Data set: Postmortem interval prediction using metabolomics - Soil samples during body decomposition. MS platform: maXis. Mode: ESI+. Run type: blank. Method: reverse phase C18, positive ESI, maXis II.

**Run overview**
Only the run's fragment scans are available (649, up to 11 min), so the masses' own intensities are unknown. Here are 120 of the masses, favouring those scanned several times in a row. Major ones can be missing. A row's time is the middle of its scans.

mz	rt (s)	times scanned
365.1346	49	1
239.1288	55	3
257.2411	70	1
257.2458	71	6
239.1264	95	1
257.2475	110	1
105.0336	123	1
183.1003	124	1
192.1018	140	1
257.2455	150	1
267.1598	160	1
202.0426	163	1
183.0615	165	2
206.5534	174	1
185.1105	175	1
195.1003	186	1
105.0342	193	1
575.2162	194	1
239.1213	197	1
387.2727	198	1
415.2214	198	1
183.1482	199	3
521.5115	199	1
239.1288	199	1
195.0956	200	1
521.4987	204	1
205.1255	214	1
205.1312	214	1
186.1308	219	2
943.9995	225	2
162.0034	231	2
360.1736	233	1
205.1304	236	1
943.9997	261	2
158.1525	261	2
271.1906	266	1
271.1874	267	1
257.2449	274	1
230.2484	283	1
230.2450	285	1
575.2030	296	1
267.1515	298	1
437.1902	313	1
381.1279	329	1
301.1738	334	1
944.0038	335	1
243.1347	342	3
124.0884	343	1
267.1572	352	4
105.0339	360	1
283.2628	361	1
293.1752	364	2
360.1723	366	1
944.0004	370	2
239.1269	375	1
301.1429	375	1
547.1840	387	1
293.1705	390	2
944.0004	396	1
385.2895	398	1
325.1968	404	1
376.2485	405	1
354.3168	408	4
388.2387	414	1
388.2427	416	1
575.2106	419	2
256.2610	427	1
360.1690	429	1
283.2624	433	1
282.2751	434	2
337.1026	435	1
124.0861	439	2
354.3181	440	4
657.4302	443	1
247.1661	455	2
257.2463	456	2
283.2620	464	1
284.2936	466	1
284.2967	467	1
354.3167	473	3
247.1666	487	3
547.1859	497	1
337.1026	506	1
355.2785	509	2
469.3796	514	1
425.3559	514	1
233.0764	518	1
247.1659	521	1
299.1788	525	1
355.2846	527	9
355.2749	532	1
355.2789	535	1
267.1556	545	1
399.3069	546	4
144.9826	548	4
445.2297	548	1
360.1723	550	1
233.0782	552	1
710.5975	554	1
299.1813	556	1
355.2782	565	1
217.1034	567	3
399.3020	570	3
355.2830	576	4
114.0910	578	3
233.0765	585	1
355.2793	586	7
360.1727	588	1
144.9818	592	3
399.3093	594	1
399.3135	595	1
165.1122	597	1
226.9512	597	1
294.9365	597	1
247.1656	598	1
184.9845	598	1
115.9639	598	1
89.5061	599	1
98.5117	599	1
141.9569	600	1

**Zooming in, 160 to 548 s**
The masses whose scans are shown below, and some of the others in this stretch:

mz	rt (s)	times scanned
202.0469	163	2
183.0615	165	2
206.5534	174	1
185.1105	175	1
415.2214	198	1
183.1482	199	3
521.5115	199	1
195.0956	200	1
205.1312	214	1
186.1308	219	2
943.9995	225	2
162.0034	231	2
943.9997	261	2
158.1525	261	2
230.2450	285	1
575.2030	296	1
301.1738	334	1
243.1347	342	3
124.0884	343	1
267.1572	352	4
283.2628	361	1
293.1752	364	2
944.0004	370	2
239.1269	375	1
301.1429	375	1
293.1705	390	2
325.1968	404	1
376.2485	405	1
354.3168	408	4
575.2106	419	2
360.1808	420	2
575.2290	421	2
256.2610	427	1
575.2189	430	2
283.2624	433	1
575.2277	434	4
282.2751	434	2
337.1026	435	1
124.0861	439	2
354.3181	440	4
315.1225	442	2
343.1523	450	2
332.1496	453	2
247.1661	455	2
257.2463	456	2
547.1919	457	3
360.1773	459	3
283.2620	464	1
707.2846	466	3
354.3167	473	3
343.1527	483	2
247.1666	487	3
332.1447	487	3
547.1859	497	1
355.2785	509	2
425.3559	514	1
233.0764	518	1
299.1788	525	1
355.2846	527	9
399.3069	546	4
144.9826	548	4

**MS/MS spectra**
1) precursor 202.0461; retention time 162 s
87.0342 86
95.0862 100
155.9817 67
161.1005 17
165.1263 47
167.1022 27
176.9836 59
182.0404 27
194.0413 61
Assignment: Losses from the precursor: HF to 182.0404. No confident formula. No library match.

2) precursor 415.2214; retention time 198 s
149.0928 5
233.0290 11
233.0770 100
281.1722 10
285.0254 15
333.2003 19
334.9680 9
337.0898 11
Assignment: No confident formula. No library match.

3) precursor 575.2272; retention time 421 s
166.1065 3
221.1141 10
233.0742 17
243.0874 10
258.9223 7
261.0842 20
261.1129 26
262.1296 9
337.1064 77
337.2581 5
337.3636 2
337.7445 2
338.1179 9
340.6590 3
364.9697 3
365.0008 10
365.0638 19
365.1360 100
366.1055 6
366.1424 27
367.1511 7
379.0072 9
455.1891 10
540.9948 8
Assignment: Ion C31H36NaO9+, likely [M+Na]+ of C31H36O9; structure open. This scan alone may not settle the call.
Fragment ions: m/z 221.1141 C11H18NaO3+; m/z 243.0874 C11H15O6+; m/z 261.1129 C15H17O4+; m/z 455.1891 C29H27O5+

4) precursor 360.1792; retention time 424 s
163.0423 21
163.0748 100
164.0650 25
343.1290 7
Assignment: The ion is C20H26NO5+. This scan alone may not settle the call.
Fragment ions: m/z 163.0748 C10H11O2+ loss of C10H15NO3

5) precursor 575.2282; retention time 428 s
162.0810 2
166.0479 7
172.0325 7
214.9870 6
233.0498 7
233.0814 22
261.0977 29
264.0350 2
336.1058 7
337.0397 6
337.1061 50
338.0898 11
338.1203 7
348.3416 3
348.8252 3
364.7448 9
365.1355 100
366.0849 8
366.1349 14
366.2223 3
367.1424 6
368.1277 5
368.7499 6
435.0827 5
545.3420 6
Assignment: Ion C31H36NaO9+, likely [M+Na]+ of C31H36O9; structure open. This scan alone may not settle the call.
Fragment ions: m/z 233.0814 C13H13O4+; m/z 261.0977 C11H17O7+; m/z 367.1424 C18H23O8+

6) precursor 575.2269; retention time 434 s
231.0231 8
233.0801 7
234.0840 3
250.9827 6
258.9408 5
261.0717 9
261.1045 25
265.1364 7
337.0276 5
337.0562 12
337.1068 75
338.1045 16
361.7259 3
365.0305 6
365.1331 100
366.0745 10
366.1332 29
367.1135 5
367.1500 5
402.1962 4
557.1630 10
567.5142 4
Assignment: Ion C31H36NaO9+, likely [M+Na]+ of C31H36O9; structure open. This scan alone may not settle the call.
Fragment ions: m/z 365.1331 C20H22NaO5+

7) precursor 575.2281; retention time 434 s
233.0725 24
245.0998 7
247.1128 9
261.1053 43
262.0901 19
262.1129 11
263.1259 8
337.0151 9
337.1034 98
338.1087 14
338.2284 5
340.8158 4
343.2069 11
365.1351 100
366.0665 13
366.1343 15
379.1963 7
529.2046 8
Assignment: Ion C31H36NaO9+, likely [M+Na]+ of C31H36O9; structure open.

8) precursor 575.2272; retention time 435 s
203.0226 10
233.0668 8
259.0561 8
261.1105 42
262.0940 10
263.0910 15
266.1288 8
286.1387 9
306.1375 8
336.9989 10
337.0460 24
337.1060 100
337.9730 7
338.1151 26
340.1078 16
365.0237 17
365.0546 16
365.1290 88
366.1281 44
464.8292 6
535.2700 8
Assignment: Ion C31H36NaO9+, likely [M+Na]+ of C31H36O9; structure open. This scan alone may not settle the call.
Fragment ions: m/z 233.0668 C9H13O7+; m/z 365.0237 C17H10NaO8+

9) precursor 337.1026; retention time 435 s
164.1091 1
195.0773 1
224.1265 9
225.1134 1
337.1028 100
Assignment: The ion is C18H18NaO5+. Another ion of the same compound would help confirm this.

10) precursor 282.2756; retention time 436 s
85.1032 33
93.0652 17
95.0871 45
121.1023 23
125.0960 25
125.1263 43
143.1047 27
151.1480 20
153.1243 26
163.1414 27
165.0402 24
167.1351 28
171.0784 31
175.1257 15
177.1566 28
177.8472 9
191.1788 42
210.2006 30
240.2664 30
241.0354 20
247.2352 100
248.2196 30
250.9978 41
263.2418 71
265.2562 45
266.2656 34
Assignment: Losses from the precursor: C2H2O to 240.2664. No confident formula. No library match.

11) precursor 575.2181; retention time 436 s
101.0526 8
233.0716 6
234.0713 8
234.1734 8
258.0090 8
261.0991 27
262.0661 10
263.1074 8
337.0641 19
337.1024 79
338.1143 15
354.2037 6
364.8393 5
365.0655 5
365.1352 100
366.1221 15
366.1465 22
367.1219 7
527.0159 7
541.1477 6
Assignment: Ion C31H36NaO9+, likely [M+Na]+ of C31H36O9; structure open. This scan alone may not settle the call.
Fragment ions: m/z 261.0991 C11H17O7+; m/z 337.0641 C17H14NaO6+; m/z 337.1024 C18H18NaO5+

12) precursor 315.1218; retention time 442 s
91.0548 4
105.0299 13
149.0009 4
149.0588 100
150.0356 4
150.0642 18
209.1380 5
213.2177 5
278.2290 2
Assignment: [M+H]+ of C18H18O5; best candidate, uncertain: Diethylene glycol dibenzoate, O=C(OCCOCCOC(=O)c1ccccc1)c1ccccc1. This scan alone may not settle the call.
Fragment ions: m/z 91.0548 C7H7+; m/z 149.0588 C9H9O2+ loss of C9H10O3
Possible structures for C18H18O5 [M+H]+ (probability): Diethylene glycol dibenzoate, O=C(OCCOCCOC(=O)c1ccccc1)c1ccccc1: 69%; other: 31%

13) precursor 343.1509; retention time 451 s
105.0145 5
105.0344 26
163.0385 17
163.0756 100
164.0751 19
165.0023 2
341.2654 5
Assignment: Likely Di(propylene glycol) dibenzoate, CC(COCC(C)OC(=O)c1ccccc1)OC(=O)c1ccccc1 (C20H22O5, [M+H]+). This scan alone may not settle the call.
Fragment ions: m/z 105.0344 C7H5O+ benzoyl; m/z 163.0385 C9H7O3+ loss of C11H16O2; m/z 163.0756 C10H11O2+ (piece *CC(C)OC(=O)c1ccccc1)
Possible structures for C20H22O5 [M+H]+ (probability): Di(propylene glycol) dibenzoate, CC(COCC(C)OC(=O)c1ccccc1)OC(=O)c1ccccc1: 74%; other: 26%

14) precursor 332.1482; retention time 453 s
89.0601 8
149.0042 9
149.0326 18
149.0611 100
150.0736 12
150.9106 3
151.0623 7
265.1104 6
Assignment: Best ion formula, uncertain: C18H22NO5+.
Fragment ions: m/z 149.0611 C9H9O2+ loss of C9H13NO3

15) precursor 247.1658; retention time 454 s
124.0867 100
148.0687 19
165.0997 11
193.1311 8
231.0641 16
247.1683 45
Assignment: Best ion formula, uncertain: C12H19N6+. This scan alone may not settle the call.
Fragment ions: m/z 124.0867 C6H10N3+ loss of C6H9N3; m/z 247.1683 precursor

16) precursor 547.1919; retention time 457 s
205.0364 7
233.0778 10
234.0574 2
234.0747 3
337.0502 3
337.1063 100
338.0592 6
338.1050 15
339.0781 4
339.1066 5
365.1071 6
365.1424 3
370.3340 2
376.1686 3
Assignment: Candidate ion formulas, none certain: C26H31N2O11+, score 0.09. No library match.

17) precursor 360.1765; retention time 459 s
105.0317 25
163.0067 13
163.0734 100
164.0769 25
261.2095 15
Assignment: [M+NH4]+ of C20H22O5; best candidate, uncertain: Di(propylene glycol) dibenzoate, CC(COCC(C)OC(=O)c1ccccc1)OC(=O)c1ccccc1.
Fragment ions: m/z 105.0317 C7H5O+; m/z 163.0734 C10H11O2+ loss of C10H15NO3
Possible structures for C20H22O5 [M+NH4]+ (probability): Di(propylene glycol) dibenzoate, CC(COCC(C)OC(=O)c1ccccc1)OC(=O)c1ccccc1: 62%; 2-(2-benzoyloxypropoxy)propyl benzoate, CC(COC(=O)c1ccccc1)OCC(C)OC(=O)c1ccccc1: 14%; 2-(1-benzoyloxypropan-2-yloxy)propyl benzoate, CC(COC(=O)c1ccccc1)OC(C)COC(=O)c1ccccc1: 6%; 3-(3-benzoyloxypropoxy)propyl benzoate, O=C(OCCCOCCCOC(=O)c1ccccc1)c1ccccc1: 4%; other: 14%

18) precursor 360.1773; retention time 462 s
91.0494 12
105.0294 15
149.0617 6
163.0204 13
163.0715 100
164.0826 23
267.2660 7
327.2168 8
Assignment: The ion is C20H26NO5+. This scan alone may not settle the call. Much of the strong signal is not assigned to this ion.

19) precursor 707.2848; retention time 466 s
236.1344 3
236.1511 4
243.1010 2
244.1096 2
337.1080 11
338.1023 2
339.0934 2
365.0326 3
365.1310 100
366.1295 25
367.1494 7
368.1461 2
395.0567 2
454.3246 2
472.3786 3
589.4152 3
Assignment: Candidate ion formulas, none certain: C28H52O18P+, score 0.08. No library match.

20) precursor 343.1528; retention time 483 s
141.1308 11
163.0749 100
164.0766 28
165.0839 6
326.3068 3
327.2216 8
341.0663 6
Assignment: Likely Di(propylene glycol) dibenzoate, CC(COCC(C)OC(=O)c1ccccc1)OC(=O)c1ccccc1 (C20H22O5, [M+H]+).
Fragment ions: m/z 163.0749 C10H11O2+ (piece *CC(C)OC(=O)c1ccccc1)
Possible structures for C20H22O5 [M+H]+ (probability): Di(propylene glycol) dibenzoate, CC(COCC(C)OC(=O)c1ccccc1)OC(=O)c1ccccc1: 71%; other: 29%

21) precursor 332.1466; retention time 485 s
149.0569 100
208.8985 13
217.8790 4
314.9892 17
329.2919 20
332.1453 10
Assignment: The ion is C18H22NO5+. This scan alone may not settle the call. Much of the strong signal is not assigned to this ion.

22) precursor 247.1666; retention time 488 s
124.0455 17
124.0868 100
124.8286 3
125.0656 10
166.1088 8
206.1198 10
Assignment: Best ion formula, uncertain: C12H19N6+. This scan alone may not settle the call.
Fragment ions: m/z 124.0868 C6H10N3+ loss of C6H9N3; m/z 166.1088 C7H12N5+ loss of C5H7N

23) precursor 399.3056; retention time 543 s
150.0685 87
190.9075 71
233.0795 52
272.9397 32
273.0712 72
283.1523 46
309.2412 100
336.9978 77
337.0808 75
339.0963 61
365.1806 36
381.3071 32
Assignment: Best ion formula, uncertain: C28H40Na+. Another ion of the same compound would help confirm this.

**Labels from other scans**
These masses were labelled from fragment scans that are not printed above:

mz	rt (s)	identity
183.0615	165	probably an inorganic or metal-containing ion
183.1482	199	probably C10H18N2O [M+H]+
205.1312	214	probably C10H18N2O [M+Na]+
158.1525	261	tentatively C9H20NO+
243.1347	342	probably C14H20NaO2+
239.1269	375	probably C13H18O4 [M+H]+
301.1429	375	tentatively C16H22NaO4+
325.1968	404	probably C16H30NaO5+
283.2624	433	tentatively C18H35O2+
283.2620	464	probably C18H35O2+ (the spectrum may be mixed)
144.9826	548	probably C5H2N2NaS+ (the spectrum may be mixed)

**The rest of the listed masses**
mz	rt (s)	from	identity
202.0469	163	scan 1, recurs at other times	no label (perhaps background, or a peak's tail)
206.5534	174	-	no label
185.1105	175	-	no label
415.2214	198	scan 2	no label
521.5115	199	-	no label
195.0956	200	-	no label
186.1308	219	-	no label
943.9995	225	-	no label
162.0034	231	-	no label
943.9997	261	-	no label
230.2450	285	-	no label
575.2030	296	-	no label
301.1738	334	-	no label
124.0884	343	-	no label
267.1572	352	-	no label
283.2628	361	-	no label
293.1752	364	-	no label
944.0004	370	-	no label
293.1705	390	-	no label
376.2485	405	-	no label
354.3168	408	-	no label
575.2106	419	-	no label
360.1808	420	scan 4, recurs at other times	probably C20H26NO5+ (perhaps background, or a peak's tail)
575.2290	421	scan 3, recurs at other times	probably C31H36O9 [M+Na]+ (perhaps background, or a peak's tail)
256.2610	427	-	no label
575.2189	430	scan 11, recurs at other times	probably C31H36O9 [M+Na]+ (perhaps background, or a peak's tail)
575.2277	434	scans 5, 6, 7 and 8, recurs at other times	probably C31H36O9 [M+Na]+ (perhaps background, or a peak's tail)
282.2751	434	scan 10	no label
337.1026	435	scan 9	probably C18H18NaO5+
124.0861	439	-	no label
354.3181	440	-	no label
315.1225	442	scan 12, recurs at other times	tentatively Diethylene glycol dibenzoate, C18H18O5 [M+H]+, usually a lab contaminant (perhaps background, or a peak's tail)
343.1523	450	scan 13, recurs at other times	likely Di(propylene glycol) dibenzoate, C20H22O5 [M+H]+, usually a lab contaminant (perhaps background, or a peak's tail)
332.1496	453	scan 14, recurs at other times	tentatively C18H22NO5+ (perhaps background, or a peak's tail)
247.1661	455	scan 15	tentatively C12H19N6+
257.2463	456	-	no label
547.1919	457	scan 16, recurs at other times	no label (perhaps background, or a peak's tail)
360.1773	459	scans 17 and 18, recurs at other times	tentatively Di(propylene glycol) dibenzoate, C20H22O5 [M+NH4]+, usually a lab contaminant (perhaps background, or a peak's tail)
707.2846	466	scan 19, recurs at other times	no label (perhaps background, or a peak's tail)
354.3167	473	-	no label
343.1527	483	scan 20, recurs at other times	likely Di(propylene glycol) dibenzoate, C20H22O5 [M+H]+, usually a lab contaminant (perhaps background, or a peak's tail)
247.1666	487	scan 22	tentatively C12H19N6+
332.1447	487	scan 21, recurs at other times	probably C18H22NO5+ (the spectrum may be mixed) (perhaps background, or a peak's tail)
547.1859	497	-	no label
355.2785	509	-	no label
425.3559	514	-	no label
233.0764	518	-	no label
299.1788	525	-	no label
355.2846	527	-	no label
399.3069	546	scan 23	tentatively C28H40Na+